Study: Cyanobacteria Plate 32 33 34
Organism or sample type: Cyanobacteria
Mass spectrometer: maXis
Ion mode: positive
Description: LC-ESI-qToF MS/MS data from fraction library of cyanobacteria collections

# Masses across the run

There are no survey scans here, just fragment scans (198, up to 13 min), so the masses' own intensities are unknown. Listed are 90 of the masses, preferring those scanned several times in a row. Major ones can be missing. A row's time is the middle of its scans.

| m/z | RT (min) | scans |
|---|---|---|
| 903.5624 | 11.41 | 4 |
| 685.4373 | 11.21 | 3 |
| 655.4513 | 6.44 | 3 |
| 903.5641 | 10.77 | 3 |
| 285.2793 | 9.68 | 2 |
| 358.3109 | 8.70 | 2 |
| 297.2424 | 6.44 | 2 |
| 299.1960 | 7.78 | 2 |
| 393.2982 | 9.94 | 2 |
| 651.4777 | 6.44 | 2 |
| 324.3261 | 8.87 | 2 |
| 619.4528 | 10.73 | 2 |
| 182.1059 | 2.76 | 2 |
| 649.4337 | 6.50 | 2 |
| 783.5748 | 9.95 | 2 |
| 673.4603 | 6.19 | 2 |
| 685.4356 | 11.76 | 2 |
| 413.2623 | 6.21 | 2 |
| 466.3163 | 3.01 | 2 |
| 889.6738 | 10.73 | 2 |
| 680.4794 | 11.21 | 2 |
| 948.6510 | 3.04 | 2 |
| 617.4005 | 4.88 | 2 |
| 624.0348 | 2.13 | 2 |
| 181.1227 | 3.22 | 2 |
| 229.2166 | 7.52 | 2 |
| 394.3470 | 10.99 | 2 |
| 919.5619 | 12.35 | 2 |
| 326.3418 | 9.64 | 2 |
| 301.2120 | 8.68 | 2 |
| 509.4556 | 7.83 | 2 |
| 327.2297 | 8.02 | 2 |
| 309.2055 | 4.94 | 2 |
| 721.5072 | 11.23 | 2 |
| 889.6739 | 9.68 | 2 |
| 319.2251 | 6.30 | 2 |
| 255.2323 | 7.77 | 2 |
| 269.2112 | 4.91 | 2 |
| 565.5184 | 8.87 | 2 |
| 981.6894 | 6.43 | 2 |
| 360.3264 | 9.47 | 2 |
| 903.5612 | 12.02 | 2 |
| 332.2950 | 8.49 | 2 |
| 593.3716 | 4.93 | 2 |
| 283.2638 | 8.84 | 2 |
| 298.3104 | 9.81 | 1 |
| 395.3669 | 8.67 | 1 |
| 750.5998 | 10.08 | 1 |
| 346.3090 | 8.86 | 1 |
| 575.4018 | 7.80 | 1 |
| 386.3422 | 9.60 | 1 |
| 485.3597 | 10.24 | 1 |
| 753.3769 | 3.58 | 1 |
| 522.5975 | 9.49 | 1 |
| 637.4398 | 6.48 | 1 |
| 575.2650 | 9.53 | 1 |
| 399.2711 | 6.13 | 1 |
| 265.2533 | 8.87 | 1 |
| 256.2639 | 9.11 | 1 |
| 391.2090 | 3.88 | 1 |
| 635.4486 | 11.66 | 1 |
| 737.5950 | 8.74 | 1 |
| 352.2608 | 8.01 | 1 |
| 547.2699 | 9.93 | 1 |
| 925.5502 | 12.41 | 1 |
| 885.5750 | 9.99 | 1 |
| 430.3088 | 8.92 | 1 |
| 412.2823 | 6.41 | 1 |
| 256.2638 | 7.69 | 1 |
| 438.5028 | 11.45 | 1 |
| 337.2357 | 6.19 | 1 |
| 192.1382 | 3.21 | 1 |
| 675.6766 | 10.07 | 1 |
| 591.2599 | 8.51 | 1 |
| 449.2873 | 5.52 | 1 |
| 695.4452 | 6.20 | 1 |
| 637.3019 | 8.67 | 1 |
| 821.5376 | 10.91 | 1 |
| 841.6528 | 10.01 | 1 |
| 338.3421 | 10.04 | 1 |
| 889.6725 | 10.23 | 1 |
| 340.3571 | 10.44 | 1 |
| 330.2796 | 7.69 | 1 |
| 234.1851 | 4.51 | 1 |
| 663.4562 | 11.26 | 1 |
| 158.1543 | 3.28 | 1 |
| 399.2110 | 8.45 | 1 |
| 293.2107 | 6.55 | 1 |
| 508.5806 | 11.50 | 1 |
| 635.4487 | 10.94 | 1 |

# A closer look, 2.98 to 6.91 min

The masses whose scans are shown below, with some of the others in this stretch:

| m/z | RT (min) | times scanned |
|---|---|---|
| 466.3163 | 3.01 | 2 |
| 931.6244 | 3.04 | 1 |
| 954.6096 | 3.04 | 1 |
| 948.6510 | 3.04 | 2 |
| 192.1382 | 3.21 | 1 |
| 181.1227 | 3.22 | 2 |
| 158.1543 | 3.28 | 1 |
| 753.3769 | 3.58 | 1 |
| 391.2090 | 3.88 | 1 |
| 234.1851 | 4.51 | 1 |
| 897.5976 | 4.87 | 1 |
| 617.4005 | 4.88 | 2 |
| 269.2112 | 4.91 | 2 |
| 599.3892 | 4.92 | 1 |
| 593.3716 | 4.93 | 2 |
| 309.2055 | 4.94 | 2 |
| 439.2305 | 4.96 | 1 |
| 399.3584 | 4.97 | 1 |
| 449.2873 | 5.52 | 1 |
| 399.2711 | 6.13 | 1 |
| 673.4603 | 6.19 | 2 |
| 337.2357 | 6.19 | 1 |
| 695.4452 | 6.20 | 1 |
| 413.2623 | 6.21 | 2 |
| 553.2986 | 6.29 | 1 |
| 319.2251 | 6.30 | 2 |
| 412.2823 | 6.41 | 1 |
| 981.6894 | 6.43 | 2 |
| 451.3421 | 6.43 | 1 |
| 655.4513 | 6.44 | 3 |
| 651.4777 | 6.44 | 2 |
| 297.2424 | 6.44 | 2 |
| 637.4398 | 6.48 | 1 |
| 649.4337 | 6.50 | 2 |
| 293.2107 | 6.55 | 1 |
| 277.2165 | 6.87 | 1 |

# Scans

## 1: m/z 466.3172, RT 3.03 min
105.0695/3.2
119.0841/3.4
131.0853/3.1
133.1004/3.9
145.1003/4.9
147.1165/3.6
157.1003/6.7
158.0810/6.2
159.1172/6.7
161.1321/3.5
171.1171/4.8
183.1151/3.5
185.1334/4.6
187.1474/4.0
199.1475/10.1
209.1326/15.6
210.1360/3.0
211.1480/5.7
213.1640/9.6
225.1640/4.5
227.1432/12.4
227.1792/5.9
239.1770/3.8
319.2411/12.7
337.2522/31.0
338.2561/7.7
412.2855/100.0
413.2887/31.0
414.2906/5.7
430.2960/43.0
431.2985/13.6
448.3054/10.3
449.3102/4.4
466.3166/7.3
Putatively glycocholic acid (C26H43NO6, [M+H]+): CC(CCC(=O)NCC(=O)O)C1CCC2C3C(O)CC4CC(O)CCC4(C)C3CC(O)C12C. (Lipids and lipid-like molecules / Steroids and steroid derivatives).
Peaks:
157.1003 C12H13+
158.0810 C7H12NO3+
159.1172 C12H15+
171.1171 C13H15+
185.1334 C14H17+
187.1474 C14H19+
199.1475 C15H19+
209.1326 C16H17+
211.1480 C16H19+
213.1640 C16H21+
225.1640 C17H21+
227.1432 C16H19O+
227.1792 C17H23+
319.2411 C24H31+
337.2522 C24H33O+
412.2855 C26H38NO3+ loss of 3 H2O
430.2960 C26H40NO4+ loss of 2 H2O
448.3054 C26H42NO5+ loss of H2O
466.3166 C26H44NO6+ (precursor)

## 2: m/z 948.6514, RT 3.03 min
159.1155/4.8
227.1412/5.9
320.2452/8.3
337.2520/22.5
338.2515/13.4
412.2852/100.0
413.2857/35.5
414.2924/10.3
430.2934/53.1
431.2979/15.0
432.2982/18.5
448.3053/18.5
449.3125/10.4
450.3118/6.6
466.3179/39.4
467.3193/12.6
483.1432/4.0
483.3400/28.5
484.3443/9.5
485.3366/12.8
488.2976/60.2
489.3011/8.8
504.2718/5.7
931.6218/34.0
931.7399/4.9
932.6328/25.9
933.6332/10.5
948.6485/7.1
Appears at about the same time as scan 1, and the two masses fit one molecule, C26H43NO6, as [M+H]+ there and [2M+NH4]+ here. The ion is then C52H90N3O12+.
Peaks:
337.2520 C24H33O+
338.2515 C16H36NO6+
412.2852 C26H38NO3+
448.3053 C26H42NO5+
449.3125 C23H45O8+
450.3118 C28H40N3O2+
466.3179 C26H44NO6+
483.1432 C29H23O7+
485.3366 C29H45N2O4+
931.6218 C52H87N2O12+ loss of NH3
932.6328 C52H88N2O12+•
948.6485 C52H90N3O12+ (precursor)

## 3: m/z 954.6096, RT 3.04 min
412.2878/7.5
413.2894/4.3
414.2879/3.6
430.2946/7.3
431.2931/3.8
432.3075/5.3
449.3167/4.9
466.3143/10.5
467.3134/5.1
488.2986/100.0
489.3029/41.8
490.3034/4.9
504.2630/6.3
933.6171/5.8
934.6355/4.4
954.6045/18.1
Ion formula C52H86N2NaO12+; adduct and structure open. The selected precursor is its M+1 isotope peak. (p = 0.96)

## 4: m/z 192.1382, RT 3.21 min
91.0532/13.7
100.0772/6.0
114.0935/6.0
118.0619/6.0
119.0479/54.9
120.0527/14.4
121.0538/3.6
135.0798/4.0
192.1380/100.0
Ion formula C12H18NO+; adduct and structure open. A better scan would help confirm this.

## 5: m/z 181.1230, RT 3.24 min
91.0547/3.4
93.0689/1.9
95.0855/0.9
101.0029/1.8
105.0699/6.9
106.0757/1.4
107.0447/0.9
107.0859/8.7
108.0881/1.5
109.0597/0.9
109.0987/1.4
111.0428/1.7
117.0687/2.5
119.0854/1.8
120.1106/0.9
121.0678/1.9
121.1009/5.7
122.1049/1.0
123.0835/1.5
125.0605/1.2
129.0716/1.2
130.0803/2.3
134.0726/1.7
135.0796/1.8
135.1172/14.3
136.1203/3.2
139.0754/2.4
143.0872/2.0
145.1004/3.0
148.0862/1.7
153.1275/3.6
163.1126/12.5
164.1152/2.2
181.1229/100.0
[M+H]+ of C11H16O2, probably Dihydroactinidiolide, CC1(C)CCCC2(C)OC(=O)C=C12. (p = 0.74).
Ranked candidates for C11H16O2 [M+H]+:
0.74 Dihydroactinidiolide, CC1(C)CCCC2(C)OC(=O)C=C12
0.06 3,6,6-trimethyl-4,5,7,7a-tetrahydro-1-benzofuran-2-one, CC1=C2CCC(C)(C)CC2OC1=O
0.05 3,4-dimethyl-1-oxaspiro[4.5]dec-3-en-2-one, CC1=C(C)C2(CCCCC2)OC1=O
0.15 not listed
Peaks:
91.0547 C7H7+ loss of C4H10O2
93.0689 C7H9+ loss of C4H8O2
95.0855 C7H11+ loss of C4H6O2
105.0699 C8H9+ loss of C3H8O2
107.0859 C8H11+ loss of C3H6O2
117.0687 C9H9+
119.0854 C9H11+ loss of C2H6O2
121.1009 C9H13+ loss of C2H4O2
125.0605 C7H9O2+ loss of C4H8
134.0726 C9H10O+•
135.0796 C9H11O+ loss of C2H6O
135.1172 C10H15+ loss of CH2O2
139.0754 C8H11O2+ loss of C3H6
145.1004 C11H13+ loss of 2 H2O
153.1275 C10H17O+ loss of CO
163.1126 C11H15O+ loss of H2O
181.1229 C11H17O2+ (precursor)

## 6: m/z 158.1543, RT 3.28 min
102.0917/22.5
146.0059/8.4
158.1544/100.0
Likely formula C9H19NO ([M+H]+, ion C9H20NO+). A better scan would help confirm this. (p = 0.82).
Peaks:
102.0917 C5H12NO+ loss of C4H8
158.1544 C9H20NO+ (precursor)

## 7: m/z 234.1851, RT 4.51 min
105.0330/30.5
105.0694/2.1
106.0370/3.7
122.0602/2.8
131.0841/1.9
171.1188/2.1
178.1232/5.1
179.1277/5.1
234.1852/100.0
Likely formula C15H23NO ([M+H]+, ion C15H24NO+). (p = 0.98). Likely class: Benzene and substituted derivatives.
Ranked candidates for C15H23NO [M+H]+:
0.51 N,N-dibutylbenzamide, CCCCN(CCCC)C(=O)c1ccccc1
0.49 not listed
Peaks:
105.0330 C7H5O+
105.0694 C8H9+
122.0602 C7H8NO+
178.1232 C11H16NO+ loss of C4H8
234.1852 C15H24NO+ (precursor)

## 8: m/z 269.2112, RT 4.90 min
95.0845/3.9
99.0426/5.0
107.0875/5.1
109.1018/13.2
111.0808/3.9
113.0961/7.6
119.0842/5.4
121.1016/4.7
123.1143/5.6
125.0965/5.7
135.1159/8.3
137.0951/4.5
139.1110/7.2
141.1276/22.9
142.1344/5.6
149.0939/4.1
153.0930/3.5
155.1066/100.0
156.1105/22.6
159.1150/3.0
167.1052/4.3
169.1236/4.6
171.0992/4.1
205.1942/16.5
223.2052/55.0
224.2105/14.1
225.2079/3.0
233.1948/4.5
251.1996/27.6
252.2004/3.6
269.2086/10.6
Ion formula C16H29O3+; adduct and structure open. (p = 0.95).
Peaks:
109.1018 C8H13+
113.0961 C7H13O+
121.1016 C9H13+
125.0965 C8H13O+
135.1159 C10H15+
137.0951 C9H13O+
139.1110 C9H15O+
141.1276 C9H17O+
155.1066 C9H15O2+
205.1942 C15H25+ loss of CH2O2 + H2O
223.2052 C15H27O+ loss of CH2O2
251.1996 C16H27O2+ loss of H2O
269.2086 C16H29O3+ (precursor)

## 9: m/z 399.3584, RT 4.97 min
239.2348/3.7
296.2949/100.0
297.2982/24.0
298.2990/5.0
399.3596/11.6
[M+H]+ of C23H46N2O3; probably pendecamaine, CCCCCCCCCCCCCCCC(=O)NCCC[N+](C)(C)CC(=O)[O-] or a near isomer. (p = 0.80). Likely class: Carboxylic acids and derivatives.
Peaks:
296.2949 C19H38NO+
399.3596 C23H47N2O3+ (precursor)

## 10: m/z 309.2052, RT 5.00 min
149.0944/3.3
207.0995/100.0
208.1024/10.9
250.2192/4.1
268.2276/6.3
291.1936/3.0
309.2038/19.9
Likely formula C16H30O4 ([M+Na]+, ion C16H30NaO4+). (p = 0.87).
Peaks:
207.0995 C10H16NaO3+
309.2038 C16H30NaO4+ (precursor)

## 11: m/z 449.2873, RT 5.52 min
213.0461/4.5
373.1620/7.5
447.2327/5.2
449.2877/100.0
Ion formula C24H42NaO6+; adduct and structure open. A better scan would help confirm this.

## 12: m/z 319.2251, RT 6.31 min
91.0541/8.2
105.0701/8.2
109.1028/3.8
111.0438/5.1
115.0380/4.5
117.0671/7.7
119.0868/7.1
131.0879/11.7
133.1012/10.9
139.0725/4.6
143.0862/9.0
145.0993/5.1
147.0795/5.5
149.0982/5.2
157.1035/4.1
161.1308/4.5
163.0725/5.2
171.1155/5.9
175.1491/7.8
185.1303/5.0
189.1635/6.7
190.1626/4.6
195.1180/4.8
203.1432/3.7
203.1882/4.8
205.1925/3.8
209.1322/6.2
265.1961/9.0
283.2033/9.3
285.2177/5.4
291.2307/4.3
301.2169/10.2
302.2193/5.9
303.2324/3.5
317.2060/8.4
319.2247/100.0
Best ion formula, uncertain: C20H31O3+.

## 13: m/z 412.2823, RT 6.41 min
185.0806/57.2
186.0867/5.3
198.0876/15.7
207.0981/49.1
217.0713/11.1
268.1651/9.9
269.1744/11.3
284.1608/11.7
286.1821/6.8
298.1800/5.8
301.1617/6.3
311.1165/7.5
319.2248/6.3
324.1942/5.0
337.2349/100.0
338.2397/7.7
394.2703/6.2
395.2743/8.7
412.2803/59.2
Formula candidates: C21H38N3O5+ 0.10.

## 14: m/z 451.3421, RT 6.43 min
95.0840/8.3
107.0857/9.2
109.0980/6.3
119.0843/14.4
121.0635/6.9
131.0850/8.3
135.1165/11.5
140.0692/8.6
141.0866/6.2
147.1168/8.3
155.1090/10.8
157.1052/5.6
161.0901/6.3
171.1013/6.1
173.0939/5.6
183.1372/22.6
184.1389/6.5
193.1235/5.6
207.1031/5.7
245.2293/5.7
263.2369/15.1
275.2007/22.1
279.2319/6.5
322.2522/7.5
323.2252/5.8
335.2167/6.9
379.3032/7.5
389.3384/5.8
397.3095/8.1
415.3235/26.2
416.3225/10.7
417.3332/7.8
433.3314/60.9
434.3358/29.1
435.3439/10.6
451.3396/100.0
Best ion formula, uncertain: C27H47O5+. (p = 0.89).
Peaks:
107.0857 C8H11+
131.0850 C10H11+
135.1165 C10H15+
147.1168 C11H15+
171.1013 C9H15O3+
183.1372 C11H19O2+
193.1235 C12H17O2+
263.2369 C18H31O+
275.2007 C18H27O2+
279.2319 C18H31O2+
322.2522 C20H34O3+•
397.3095 C27H41O2+ loss of 3 H2O
433.3314 C27H45O4+ loss of H2O
451.3396 C27H47O5+ (precursor)

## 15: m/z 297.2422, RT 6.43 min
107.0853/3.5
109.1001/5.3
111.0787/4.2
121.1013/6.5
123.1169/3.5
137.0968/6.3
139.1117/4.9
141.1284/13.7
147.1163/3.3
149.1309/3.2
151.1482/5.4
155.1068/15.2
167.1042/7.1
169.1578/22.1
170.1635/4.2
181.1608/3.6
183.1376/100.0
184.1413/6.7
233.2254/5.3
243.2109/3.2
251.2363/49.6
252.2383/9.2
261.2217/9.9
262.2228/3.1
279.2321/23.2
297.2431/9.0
Ion formula C18H33O3+; adduct and structure open. (p = 0.99).
Peaks:
109.1001 C8H13+
121.1013 C9H13+
137.0968 C9H13O+
139.1117 C9H15O+
151.1482 C11H19+
155.1068 C9H15O2+
169.1578 C11H21O+
183.1376 C11H19O2+
233.2254 C17H29+ loss of CH2O2 + H2O
251.2363 C17H31O+ loss of CH2O2
261.2217 C18H29O+ loss of 2 H2O
279.2321 C18H31O2+ loss of H2O
297.2431 C18H33O3+ (precursor)

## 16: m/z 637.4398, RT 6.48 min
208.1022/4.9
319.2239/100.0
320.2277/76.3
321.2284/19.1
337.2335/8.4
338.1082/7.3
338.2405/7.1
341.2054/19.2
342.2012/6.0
Best ion formula, uncertain: C35H61N2O8+. A better scan would help confirm this. (p = 0.58).
Peaks:
319.2239 C15H31N2O5+
337.2335 C15H33N2O6+
341.2054 C17H29N2O5+

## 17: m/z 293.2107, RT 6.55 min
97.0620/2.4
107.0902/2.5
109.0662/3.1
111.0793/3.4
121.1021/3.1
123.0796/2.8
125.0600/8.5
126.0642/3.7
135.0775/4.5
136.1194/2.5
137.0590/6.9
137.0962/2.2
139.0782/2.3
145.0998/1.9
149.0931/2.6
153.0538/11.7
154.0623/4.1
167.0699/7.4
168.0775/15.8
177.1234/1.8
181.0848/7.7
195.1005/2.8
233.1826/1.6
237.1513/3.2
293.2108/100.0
Best ion formula, uncertain: C18H29O3+. (p = 0.87).
Ranked candidates for C18H28O3 [M+H]+:
0.09 4-hydroxy-3,5-dimethyl-6-undec-10-enylpyran-2-one, C=CCCCCCCCCCc1oc(=O)c(C)c(O)c1C
0.08 CCCCCC(C)=CCc1oc(=O)c(C)c(O)c1CCC
0.04 CCCCc1c(O)c(CC=C(C)CC)c(C)c(O)c1OC
0.79 not listed
Peaks:
111.0793 C7H11O+
121.1021 C9H13+
123.0796 C8H11O+
125.0600 C7H9O2+
137.0590 C8H9O2+
137.0962 C9H13O+
153.0538 C8H9O3+
154.0623 C8H10O3+•
167.0699 C9H11O3+
168.0775 C9H12O3+•
181.0848 C10H13O3+
195.1005 C11H15O3+ loss of C7H14
293.2108 C18H29O3+ (precursor)

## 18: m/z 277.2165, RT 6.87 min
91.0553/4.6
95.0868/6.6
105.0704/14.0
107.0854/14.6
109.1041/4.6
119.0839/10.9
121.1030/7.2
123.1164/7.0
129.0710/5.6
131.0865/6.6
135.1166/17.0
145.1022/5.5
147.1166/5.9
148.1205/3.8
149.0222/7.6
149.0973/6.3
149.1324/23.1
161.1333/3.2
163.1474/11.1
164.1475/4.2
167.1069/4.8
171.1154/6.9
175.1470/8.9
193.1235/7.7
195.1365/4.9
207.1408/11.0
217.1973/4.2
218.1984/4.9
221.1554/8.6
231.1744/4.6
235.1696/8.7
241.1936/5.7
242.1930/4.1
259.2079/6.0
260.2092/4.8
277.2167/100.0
Ion formula C18H29O2+; adduct and structure open. (p = 1.00).
Peaks:
105.0704 C8H9+
107.0854 C8H11+
123.1164 C9H15+
131.0865 C10H11+
135.1166 C10H15+
145.1022 C11H13+
147.1166 C11H15+
149.1324 C11H17+
161.1333 C12H17+
163.1474 C12H19+
167.1069 C10H15O2+
175.1470 C13H19+
193.1235 C12H17O2+ loss of C6H12
231.1744 C16H23O+ loss of C2H6O
235.1696 C15H23O2+ loss of C3H6
241.1936 C18H25+ loss of 2 H2O
277.2167 C18H29O2+ (precursor)

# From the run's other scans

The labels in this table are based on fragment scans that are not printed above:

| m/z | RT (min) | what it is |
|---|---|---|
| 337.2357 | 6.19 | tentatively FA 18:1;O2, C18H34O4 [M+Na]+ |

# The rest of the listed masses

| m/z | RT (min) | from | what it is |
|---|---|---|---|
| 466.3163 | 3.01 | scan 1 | putatively glycocholic acid, C26H43NO6 [M+H]+ |
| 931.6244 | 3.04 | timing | probably [2M+H]+ of the molecule that gives 466.3163 (putatively glycocholic acid) |
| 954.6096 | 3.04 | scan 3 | perhaps an isotope peak of C52H86N2NaO12+ |
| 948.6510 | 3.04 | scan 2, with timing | probably [2M+NH4]+ of the molecule that gives 466.3163 (putatively glycocholic acid) |
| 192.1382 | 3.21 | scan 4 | probably C12H18NO+ |
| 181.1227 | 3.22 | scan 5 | likely Dihydroactinidiolide, C11H16O2 [M+H]+ |
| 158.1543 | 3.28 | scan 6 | probably C9H19NO [M+H]+ |
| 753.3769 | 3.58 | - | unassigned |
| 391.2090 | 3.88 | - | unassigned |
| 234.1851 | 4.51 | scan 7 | probably C15H23NO [M+H]+ |
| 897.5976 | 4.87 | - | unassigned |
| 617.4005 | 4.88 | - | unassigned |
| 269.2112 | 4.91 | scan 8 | C16H29O3+ |
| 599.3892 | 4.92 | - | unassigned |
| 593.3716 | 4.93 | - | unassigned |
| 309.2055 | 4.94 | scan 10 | probably C16H30O4 [M+Na]+ |
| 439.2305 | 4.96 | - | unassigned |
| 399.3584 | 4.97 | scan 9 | likely pendecamaine or an isomer, C23H46N2O3 [M+H]+, usually a lab contaminant |
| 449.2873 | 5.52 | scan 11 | probably C24H42NaO6+ |
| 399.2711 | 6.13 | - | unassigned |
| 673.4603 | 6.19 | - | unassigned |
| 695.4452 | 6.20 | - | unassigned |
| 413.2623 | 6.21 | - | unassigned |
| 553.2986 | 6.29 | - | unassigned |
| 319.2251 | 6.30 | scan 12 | tentatively C20H31O3+ |
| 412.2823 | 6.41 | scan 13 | unassigned |
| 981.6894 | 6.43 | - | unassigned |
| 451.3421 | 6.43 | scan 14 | tentatively C27H47O5+ |
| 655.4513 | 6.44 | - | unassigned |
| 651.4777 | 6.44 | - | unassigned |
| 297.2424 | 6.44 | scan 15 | C18H33O3+ |
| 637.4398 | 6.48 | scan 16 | tentatively C35H61N2O8+ |
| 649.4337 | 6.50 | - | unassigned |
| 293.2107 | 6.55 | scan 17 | tentatively C18H29O3+ |
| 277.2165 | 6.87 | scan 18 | C18H29O2+ |

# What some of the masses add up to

- At 3.01 min, 3 masses probably come from one molecule, putatively glycocholic acid (C26H43NO6): 466.3163 [M+H]+, 931.6244 [2M+H]+ and 948.6510 [2M+NH4]+.